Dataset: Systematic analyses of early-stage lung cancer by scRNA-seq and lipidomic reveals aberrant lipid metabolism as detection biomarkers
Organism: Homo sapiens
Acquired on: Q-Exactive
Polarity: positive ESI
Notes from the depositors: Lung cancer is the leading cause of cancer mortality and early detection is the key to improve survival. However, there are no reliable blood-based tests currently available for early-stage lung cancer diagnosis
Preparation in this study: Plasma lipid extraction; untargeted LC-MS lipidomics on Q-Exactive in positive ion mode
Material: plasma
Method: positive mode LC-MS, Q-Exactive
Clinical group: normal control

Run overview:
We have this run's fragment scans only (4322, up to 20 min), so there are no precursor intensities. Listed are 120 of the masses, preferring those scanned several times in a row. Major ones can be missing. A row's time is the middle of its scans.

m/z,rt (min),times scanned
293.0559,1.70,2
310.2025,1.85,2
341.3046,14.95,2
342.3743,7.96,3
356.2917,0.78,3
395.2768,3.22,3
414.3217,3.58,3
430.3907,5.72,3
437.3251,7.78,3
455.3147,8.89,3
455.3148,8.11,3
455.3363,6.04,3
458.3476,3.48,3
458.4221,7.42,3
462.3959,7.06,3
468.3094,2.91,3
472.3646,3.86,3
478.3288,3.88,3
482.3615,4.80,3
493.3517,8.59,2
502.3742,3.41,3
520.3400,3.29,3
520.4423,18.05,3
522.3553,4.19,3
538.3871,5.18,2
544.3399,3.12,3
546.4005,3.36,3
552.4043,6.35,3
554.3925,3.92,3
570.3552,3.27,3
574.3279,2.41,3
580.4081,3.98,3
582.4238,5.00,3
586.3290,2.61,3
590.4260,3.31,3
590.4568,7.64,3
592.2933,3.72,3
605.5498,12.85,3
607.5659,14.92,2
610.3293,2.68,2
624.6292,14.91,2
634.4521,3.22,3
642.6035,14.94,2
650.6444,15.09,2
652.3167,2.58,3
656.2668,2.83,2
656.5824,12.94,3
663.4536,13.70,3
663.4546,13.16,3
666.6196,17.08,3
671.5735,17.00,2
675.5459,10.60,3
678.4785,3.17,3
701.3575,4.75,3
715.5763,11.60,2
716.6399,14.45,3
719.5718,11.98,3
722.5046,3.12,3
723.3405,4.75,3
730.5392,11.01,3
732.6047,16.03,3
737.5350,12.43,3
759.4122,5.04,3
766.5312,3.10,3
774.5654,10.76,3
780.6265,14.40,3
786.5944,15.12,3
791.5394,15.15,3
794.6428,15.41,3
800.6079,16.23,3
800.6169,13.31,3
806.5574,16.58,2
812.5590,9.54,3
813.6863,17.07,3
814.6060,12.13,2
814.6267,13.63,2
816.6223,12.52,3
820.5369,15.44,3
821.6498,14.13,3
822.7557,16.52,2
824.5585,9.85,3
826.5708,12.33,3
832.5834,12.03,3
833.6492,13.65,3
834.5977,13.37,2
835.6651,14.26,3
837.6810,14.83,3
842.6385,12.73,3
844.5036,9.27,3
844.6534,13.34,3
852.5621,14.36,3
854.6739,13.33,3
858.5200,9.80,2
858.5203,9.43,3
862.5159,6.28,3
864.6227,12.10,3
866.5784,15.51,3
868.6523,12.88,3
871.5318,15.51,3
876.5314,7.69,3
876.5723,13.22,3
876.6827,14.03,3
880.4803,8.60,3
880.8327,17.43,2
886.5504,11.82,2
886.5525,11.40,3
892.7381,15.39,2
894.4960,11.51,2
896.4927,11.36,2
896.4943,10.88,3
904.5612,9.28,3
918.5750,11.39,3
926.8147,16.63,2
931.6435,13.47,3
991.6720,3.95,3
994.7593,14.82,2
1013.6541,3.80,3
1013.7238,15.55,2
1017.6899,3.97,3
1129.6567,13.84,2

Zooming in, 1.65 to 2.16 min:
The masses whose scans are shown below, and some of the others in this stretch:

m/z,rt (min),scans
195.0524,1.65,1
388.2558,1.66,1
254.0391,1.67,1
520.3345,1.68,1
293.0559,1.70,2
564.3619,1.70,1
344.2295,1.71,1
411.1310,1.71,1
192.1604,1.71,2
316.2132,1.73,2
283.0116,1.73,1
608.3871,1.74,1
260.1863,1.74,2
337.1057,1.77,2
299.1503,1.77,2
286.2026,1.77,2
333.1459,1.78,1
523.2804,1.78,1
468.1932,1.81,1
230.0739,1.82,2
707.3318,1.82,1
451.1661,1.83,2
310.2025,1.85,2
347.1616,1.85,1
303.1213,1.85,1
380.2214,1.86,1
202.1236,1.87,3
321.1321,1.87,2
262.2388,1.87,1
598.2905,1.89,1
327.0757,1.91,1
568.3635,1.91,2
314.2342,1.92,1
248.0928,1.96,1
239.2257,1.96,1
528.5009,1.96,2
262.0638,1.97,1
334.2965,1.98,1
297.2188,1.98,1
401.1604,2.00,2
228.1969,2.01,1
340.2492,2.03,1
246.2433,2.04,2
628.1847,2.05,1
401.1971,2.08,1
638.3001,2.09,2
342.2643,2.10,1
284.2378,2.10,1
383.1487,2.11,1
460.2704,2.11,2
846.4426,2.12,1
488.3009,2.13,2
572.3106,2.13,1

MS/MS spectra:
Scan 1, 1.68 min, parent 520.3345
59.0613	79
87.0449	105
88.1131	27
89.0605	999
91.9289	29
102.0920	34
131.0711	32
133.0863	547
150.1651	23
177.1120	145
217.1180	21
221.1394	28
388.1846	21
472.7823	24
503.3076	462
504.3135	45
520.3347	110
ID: C22H46O12, [M+NH4]+: undecaethylene glycol or an isomer (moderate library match). OCCOCCOCCOCCOCCOCCOCCOCCOCCOCCOCCO.
Assigned peaks: 520.3347 C22H50NO12+ (precursor) | 503.3076 C22H47O12+ | 221.1394 C10H21O5+ | 177.1120 C8H17O4+ | 133.0863 C6H13O3+ | 131.0711 C6H11O3+ | 89.0605 C4H9O2+ | 87.0449 C4H7O2+

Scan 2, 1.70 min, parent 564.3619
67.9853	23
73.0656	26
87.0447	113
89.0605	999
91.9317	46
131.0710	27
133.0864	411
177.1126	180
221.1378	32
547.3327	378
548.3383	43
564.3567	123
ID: Level 2: dodecaethylene glycol | C24H50O13 | [M+NH4]+ | OCCOCCOCCOCCOCCOCCOCCOCCOCCOCCOCCOCCO.
Assigned peaks: 564.3567 C24H54NO13+ (precursor) | 547.3327 C24H51O13+ | 221.1378 C10H21O5+ (*CCOCCOCCOCCOCCO) | 177.1126 C8H17O4+ (*CCOCCOCCOCCO) | 133.0864 C6H13O3+ (*CCOCCOCCO) | 131.0710 C6H11O3+ | 89.0605 C4H9O2+ (*CCOCCO) | 87.0447 C4H7O2+ | 73.0656 C4H9O+

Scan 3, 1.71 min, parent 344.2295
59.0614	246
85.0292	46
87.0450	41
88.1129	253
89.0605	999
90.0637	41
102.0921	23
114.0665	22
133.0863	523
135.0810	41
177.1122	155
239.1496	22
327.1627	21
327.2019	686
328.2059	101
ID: The ion is C14H34NO8+. Confidence 1.00. Likely class: Organooxygen compounds.
Assigned peaks: 327.2019 C14H31O8+ | 177.1122 C8H17O4+ | 135.0810 C9H11O+ | 133.0863 C6H13O3+ | 89.0605 C4H9O2+ | 87.0450 C4H7O2+ | 85.0292 C4H5O2+

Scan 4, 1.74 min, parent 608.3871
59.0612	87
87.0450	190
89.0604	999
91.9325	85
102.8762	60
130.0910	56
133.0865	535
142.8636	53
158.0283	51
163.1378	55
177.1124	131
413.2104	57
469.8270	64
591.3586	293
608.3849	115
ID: HO-PEG13-OH, OCCOCCOCCOCCOCCOCCOCCOCCOCCOCCOCCOCCOCCO; C26H54O14, [M+NH4]+. No standard was run. Confidence 0.93. Likely class: Organooxygen compounds.
Assigned peaks: 608.3849 C26H58NO14+ (precursor) | 591.3586 C26H55O14+ | 177.1124 C8H17O4+ (*CCOCCOCCOCCO) | 133.0865 C6H13O3+ (*CCOCCOCCO) | 89.0604 C4H9O2+ (*CCOCCO) | 87.0450 C4H7O2+
Structure candidates for C26H54O14 [M+NH4]+, most likely first: HO-PEG13-OH, OCCOCCOCCOCCOCCOCCOCCOCCOCCOCCOCCOCCOCCO (93%) | not listed (7%)

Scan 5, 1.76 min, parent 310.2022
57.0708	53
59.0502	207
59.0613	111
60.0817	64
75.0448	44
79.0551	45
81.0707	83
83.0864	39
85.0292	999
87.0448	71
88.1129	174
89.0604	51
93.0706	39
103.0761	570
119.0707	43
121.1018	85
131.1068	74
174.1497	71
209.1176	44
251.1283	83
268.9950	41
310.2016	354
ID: Fragments are those of a acylcarnitine. Mass fits CAR 10:3, C17H27NO4, as [M+H]+.
Assigned peaks: 310.2016 C17H28NO4+ (precursor) | 251.1283 C14H19O4+ | 209.1176 C12H17O3+ | 174.1497 C9H20NO2+ | 131.1068 C7H15O2+ | 121.1018 C9H13+ | 119.0707 C5H11O3+ | 103.0761 C5H11O2+ | 88.1129 C5H14N+ | 87.0448 C4H7O2+ | 85.0292 C4H5O2+ | 81.0707 C6H9+ | 79.0551 C6H7+ | 75.0448 C3H7O2+ | 60.0817 C3H10N+ | 59.0502 C3H7O+ | 57.0708 C4H9+

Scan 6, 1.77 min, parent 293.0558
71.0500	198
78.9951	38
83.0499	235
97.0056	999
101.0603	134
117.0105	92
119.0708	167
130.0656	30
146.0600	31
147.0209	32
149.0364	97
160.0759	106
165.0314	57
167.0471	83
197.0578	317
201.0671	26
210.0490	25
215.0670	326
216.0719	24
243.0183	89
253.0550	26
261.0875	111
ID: Likely formula C7H18O8P2 ([M+H]+, ion C7H19O8P2+). Confidence 0.96. Likely class: Organic phosphonic acids and derivatives.
Assigned peaks: 243.0183 C6H13O6P2+ | 197.0578 C6H14O5P+ | 167.0471 C5H12O4P+ | 165.0314 C5H10O4P+ | 149.0364 C5H10O3P+ | 119.0708 C5H11O3+ | 101.0603 C5H9O2+ | 97.0056 CH6O3P+ | 83.0499 C5H7O+ | 71.0500 C4H7O+
Structure candidates for C7H18O8P2 [M+H]+, most likely first: CP(=O)(O)OCC(CO)(CO)COP(C)(=O)O (46%) | not listed (54%)

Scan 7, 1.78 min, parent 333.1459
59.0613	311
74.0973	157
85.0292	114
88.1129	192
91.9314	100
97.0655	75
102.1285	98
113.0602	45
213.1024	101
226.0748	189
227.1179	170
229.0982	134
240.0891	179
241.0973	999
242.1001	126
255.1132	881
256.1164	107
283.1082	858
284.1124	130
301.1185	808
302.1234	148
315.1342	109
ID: Likely formula C17H20N2O5 ([M+H]+, ion C17H21N2O5+). Confidence 0.93.
Assigned peaks: 315.1342 C17H19N2O4+ | 301.1185 C16H17N2O4+ | 283.1082 C16H15N2O3+ | 255.1132 C15H15N2O2+ | 241.0973 C14H13N2O2+ | 240.0891 C11H14NO5+ | 229.0982 C13H13N2O2+ | 227.1179 C14H15N2O+ | 213.1024 C13H13N2O+ | 113.0602 C6H9O2+ | 97.0655 C6H9O+ | 88.1129 C5H14N+ | 85.0292 C4H5O2+ | 74.0973 C4H12N+ | 59.0613 C2H7N2+

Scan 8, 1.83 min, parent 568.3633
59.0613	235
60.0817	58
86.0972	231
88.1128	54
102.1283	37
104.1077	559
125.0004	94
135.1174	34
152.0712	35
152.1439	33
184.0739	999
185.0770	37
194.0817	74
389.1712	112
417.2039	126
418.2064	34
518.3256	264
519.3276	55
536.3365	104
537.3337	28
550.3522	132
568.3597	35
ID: Likely formula C27H54NO9P ([M+H]+, ion C27H55NO9P+). Confidence 0.97. Likely class: Glycerophospholipids.
Assigned peaks: 568.3597 C27H55NO9P+ (precursor) | 550.3522 C27H53NO8P+ | 536.3365 C26H51NO8P+ | 518.3256 C26H49NO7P+ | 194.0817 C10H12NO3+ | 184.0739 C5H15NO4P+ | 125.0004 C2H6O4P+ | 104.1077 C5H14NO+ | 88.1128 C5H14N+ | 86.0972 C5H12N+ | 60.0817 C3H10N+
Structure candidates for C27H54NO9P [M+H]+, most likely first: COC(=O)CCCCCCCCCCCCCCCCC(=O)OCC(O)COP(=O)([O-])OCC[N+](C)(C)C (in silico) (14%) | not listed (86%)

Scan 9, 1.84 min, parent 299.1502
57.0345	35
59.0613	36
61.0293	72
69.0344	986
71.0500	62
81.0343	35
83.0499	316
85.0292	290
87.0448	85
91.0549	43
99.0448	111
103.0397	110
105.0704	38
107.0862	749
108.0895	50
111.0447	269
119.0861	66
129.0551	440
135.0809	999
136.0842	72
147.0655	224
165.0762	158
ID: Likely formula C15H22O6 ([M+H]+, ion C15H23O6+). Confidence 0.98.
Assigned peaks: 165.0762 C6H13O5+ | 147.0655 C6H11O4+ | 135.0809 C9H11O+ | 129.0551 C6H9O3+ | 119.0861 C9H11+ | 111.0447 C6H7O2+ | 107.0862 C8H11+ | 103.0397 C4H7O3+ | 99.0448 C5H7O2+ | 91.0549 C7H7+ | 87.0448 C4H7O2+ | 85.0292 C4H5O2+ | 83.0499 C5H7O+ | 71.0500 C4H7O+ | 69.0344 C4H5O+ | 61.0293 C2H5O2+
Structure candidates for C15H22O6 [M+H]+, most likely first: Cc1ccc(C2OCC(O)C(C(O)C(O)CO)O2)cc1C (14%) | Cc1ccc(C2OC(CO)C(O)C(C(O)CO)O2)cc1C (11%) | Cc1ccc(C2OCC(O)C(C(O)C(O)CO)O2)c(C)c1 (5%) | not listed (70%)

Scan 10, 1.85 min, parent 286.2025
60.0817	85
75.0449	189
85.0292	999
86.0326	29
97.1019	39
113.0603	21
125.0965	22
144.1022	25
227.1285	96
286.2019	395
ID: [M+H]+ of CAR 8:1, C15H27NO4 (rule-based lipid annotation).
Assigned peaks: 286.2019 C15H28NO4+ (precursor) | 227.1285 C12H19O4+ | 85.0292 C4H5O2+ | 75.0449 C3H7O2+ | 60.0817 C3H10N+

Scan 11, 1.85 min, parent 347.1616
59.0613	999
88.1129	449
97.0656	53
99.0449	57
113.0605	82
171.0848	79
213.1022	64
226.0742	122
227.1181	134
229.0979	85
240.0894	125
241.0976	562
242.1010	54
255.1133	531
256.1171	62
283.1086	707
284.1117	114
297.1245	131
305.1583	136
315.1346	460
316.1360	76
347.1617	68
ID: Likely formula C18H22N2O5 ([M+H]+, ion C18H23N2O5+). Confidence 0.92.
Assigned peaks: 347.1617 C18H23N2O5+ (precursor) | 315.1346 C17H19N2O4+ | 297.1245 C17H17N2O3+ | 283.1086 C16H15N2O3+ | 255.1133 C15H15N2O2+ | 241.0976 C14H13N2O2+ | 240.0894 C11H14NO5+ | 229.0979 C13H13N2O2+ | 227.1181 C14H15N2O+ | 226.0742 C10H12NO5+ | 213.1022 C13H13N2O+ | 113.0605 C6H9O2+ | 99.0449 C5H7O2+ | 97.0656 C6H9O+ | 88.1129 C5H14N+ | 59.0613 C2H7N2+

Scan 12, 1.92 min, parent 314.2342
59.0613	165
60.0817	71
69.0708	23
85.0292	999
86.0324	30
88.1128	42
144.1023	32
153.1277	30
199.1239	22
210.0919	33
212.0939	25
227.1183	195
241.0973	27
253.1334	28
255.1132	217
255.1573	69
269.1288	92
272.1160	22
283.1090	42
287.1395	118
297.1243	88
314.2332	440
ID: The ion is C17H32NO4+. Confidence 1.00. Likely class: Fatty Acyls.
Assigned peaks: 314.2332 C17H32NO4+ (precursor) | 88.1128 C5H14N+ | 85.0292 C4H5O2+ | 60.0817 C3H10N+

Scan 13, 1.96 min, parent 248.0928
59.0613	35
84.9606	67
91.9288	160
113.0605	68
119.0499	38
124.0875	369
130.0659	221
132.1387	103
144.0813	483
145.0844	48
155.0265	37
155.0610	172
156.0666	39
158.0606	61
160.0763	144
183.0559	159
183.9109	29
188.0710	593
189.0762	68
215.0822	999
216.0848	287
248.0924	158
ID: Small ions: 130.0659 C9H8N+.

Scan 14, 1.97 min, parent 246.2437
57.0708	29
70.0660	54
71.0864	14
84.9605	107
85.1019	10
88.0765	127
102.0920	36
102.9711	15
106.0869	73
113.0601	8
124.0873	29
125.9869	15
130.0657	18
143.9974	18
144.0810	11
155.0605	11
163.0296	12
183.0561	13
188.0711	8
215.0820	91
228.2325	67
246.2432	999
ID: The ion is C14H32NO2+. Confidence 0.92.
Assigned peaks: 246.2432 C14H32NO2+ (precursor) | 228.2325 C14H30NO+ | 85.1019 C6H13+ | 71.0864 C5H11+ | 57.0708 C4H9+

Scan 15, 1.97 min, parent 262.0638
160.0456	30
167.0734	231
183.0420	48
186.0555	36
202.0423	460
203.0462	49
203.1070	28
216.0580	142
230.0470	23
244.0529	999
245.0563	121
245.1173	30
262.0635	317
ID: [M+H]+ of C14H12ClNO2, probably 3-(4-chlorophenyl)-3-pyridin-2-ylpropanoic acid, O=C(O)CC(c1ccc(Cl)cc1)c1ccccn1. Confidence 0.77. Likely class: Phenylpropanoic acids.
Assigned peaks: 262.0635 C14H13ClNO2+ (precursor) | 244.0529 C14H11ClNO+ | 216.0580 C13H11ClN+ | 202.0423 C12H9ClN+ (*C(c1ccc(Cl)cc1)c1ccccn1)
Structure candidates for C14H12ClNO2 [M+H]+, most likely first: 3-(4-chlorophenyl)-3-pyridin-2-ylpropanoic acid, O=C(O)CC(c1ccc(Cl)cc1)c1ccccn1 (77%) | not listed (23%)

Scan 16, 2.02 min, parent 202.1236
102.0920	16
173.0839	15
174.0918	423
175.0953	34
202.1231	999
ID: [M+H]+ of C13H15NO; best candidate, uncertain: 6-ethoxy-2,4-dimethylquinoline, CCOc1ccc2nc(C)cc(C)c2c1. Confidence 0.66.
Assigned peaks: 202.1231 C13H16NO+ (precursor) | 174.0918 C11H12NO+
Structure candidates for C13H15NO [M+H]+, most likely first: 6-ethoxy-2,4-dimethylquinoline, CCOc1ccc2nc(C)cc(C)c2c1 (66%) | not listed (34%)

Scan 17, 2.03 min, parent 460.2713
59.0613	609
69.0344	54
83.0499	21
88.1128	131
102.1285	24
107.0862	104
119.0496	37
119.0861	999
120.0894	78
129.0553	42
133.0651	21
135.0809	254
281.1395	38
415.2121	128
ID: Small ions: 119.0861 C9H11+, 107.0862 C8H11+, 88.1128 C5H14N+, 59.0613 C2H7N2+. Tentative formulas, best first: C27H34N5O2+ 0.10. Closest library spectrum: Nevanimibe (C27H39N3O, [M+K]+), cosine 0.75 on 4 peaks; too weak to name it.

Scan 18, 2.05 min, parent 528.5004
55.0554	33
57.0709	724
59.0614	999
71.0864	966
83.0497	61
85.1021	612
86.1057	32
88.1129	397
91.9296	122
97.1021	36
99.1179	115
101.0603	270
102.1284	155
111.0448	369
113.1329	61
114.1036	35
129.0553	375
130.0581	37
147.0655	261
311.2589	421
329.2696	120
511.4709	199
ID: The ion is C32H66NO4+. Confidence 0.95.
Assigned peaks: 511.4709 C32H63O4+ | 329.2696 C19H37O4+ | 147.0655 C6H11O4+ | 129.0553 C6H9O3+ | 113.1329 C8H17+ | 111.0448 C6H7O2+ | 101.0603 C5H9O2+ | 99.1179 C7H15+ | 85.1021 C6H13+ | 83.0497 C5H7O+ | 71.0864 C5H11+ | 57.0709 C4H9+

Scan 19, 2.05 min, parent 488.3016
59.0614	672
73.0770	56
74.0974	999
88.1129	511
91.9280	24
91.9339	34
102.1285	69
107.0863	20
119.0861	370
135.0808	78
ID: [M+Na]+ of C26H43NO6; best candidate, uncertain: glycocholic acid, CC(CCC(=O)NCC(=O)O)C1CCC2C3C(O)CC4CC(O)CCC4(C)C3CC(O)C12C. This ion alone may not settle the call. Confidence 0.53.
Assigned peaks: 135.0808 C9H11O+ | 119.0861 C9H11+ | 102.1285 C6H16N+ | 88.1129 C5H14N+ | 74.0974 C4H12N+

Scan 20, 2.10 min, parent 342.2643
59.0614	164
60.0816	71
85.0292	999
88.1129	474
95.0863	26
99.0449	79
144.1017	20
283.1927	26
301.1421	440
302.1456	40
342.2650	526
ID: Level 3: CAR 12:1 | C19H35NO4 | [M+H]+.
Assigned peaks: 342.2650 C19H36NO4+ (precursor) | 99.0449 C5H7O2+ | 88.1129 C5H14N+ | 85.0292 C4H5O2+ | 60.0816 C3H10N+

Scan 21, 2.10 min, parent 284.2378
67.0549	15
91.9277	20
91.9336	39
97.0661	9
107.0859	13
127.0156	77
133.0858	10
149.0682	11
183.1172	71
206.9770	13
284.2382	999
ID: Small ions: 107.0859 C8H11+, 67.0549 C5H7+.

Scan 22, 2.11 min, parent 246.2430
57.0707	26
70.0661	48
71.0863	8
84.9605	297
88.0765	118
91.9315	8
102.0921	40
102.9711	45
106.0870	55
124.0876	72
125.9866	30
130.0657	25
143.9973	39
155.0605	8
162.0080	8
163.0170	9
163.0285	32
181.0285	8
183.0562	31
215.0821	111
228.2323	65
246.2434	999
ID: The ion is C14H32NO2+.

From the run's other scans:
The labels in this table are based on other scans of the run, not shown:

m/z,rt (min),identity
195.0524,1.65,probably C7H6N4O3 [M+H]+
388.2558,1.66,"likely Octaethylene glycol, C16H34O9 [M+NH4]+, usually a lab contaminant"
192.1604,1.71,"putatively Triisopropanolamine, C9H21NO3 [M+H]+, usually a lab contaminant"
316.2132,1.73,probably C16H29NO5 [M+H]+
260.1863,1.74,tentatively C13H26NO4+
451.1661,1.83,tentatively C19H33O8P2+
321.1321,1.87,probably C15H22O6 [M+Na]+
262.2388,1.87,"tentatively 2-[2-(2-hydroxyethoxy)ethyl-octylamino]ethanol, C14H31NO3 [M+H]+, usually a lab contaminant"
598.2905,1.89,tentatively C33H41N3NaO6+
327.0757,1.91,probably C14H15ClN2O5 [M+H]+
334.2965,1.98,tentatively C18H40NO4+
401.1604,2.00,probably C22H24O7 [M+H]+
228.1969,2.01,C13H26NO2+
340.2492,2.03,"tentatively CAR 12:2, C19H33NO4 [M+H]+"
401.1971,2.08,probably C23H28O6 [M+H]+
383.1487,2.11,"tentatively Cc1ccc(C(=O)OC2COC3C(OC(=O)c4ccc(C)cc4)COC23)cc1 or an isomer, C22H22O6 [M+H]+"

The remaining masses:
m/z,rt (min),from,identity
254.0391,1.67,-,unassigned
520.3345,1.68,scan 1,"tentatively undecaethylene glycol or an isomer, C22H46O12 [M+NH4]+, usually a lab contaminant"
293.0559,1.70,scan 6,probably C7H18O8P2 [M+H]+
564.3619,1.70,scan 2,"putatively dodecaethylene glycol, C24H50O13 [M+NH4]+, usually a lab contaminant"
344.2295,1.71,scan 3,C14H34NO8+
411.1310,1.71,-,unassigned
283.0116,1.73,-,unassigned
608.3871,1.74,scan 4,"HO-PEG13-OH, C26H54O14 [M+NH4]+, usually a lab contaminant"
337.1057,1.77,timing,probably [M+K]+ of the molecule that gives 299.1503 (C15H22O6)
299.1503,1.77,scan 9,probably C15H22O6 [M+H]+
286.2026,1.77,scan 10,"CAR 8:1, C15H27NO4 [M+H]+"
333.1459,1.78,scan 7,probably C17H20N2O5 [M+H]+
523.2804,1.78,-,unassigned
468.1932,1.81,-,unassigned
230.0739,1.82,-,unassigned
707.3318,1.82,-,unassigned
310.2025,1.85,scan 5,"CAR 10:3, C17H27NO4 [M+H]+"
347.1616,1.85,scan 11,probably C18H22N2O5 [M+H]+
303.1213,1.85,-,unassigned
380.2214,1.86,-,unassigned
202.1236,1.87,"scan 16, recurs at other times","tentatively 6-ethoxy-2,4-dimethylquinoline, C13H15NO [M+H]+ (perhaps background, or a peak's tail)"
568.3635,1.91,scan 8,probably C27H54NO9P [M+H]+
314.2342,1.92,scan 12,C17H32NO4+
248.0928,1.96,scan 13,unassigned
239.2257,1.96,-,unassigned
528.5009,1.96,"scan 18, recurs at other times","C32H66NO4+ (perhaps background, or a peak's tail)"
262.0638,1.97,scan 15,"likely 3-(4-chlorophenyl)-3-pyridin-2-ylpropanoic acid, C14H12ClNO2 [M+H]+"
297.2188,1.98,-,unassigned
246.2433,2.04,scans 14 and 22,C14H32NO2+
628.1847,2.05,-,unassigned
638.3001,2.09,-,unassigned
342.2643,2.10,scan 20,"CAR 12:1, C19H35NO4 [M+H]+"
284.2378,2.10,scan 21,unassigned
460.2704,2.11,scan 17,unassigned
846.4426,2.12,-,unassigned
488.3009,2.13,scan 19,"tentatively glycocholic acid, C26H43NO6 [M+Na]+"
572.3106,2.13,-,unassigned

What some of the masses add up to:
- At 1.77 min, 2 masses probably come from one molecule, C15H22O6: 299.1503 [M+H]+ and 337.1057 [M+K]+.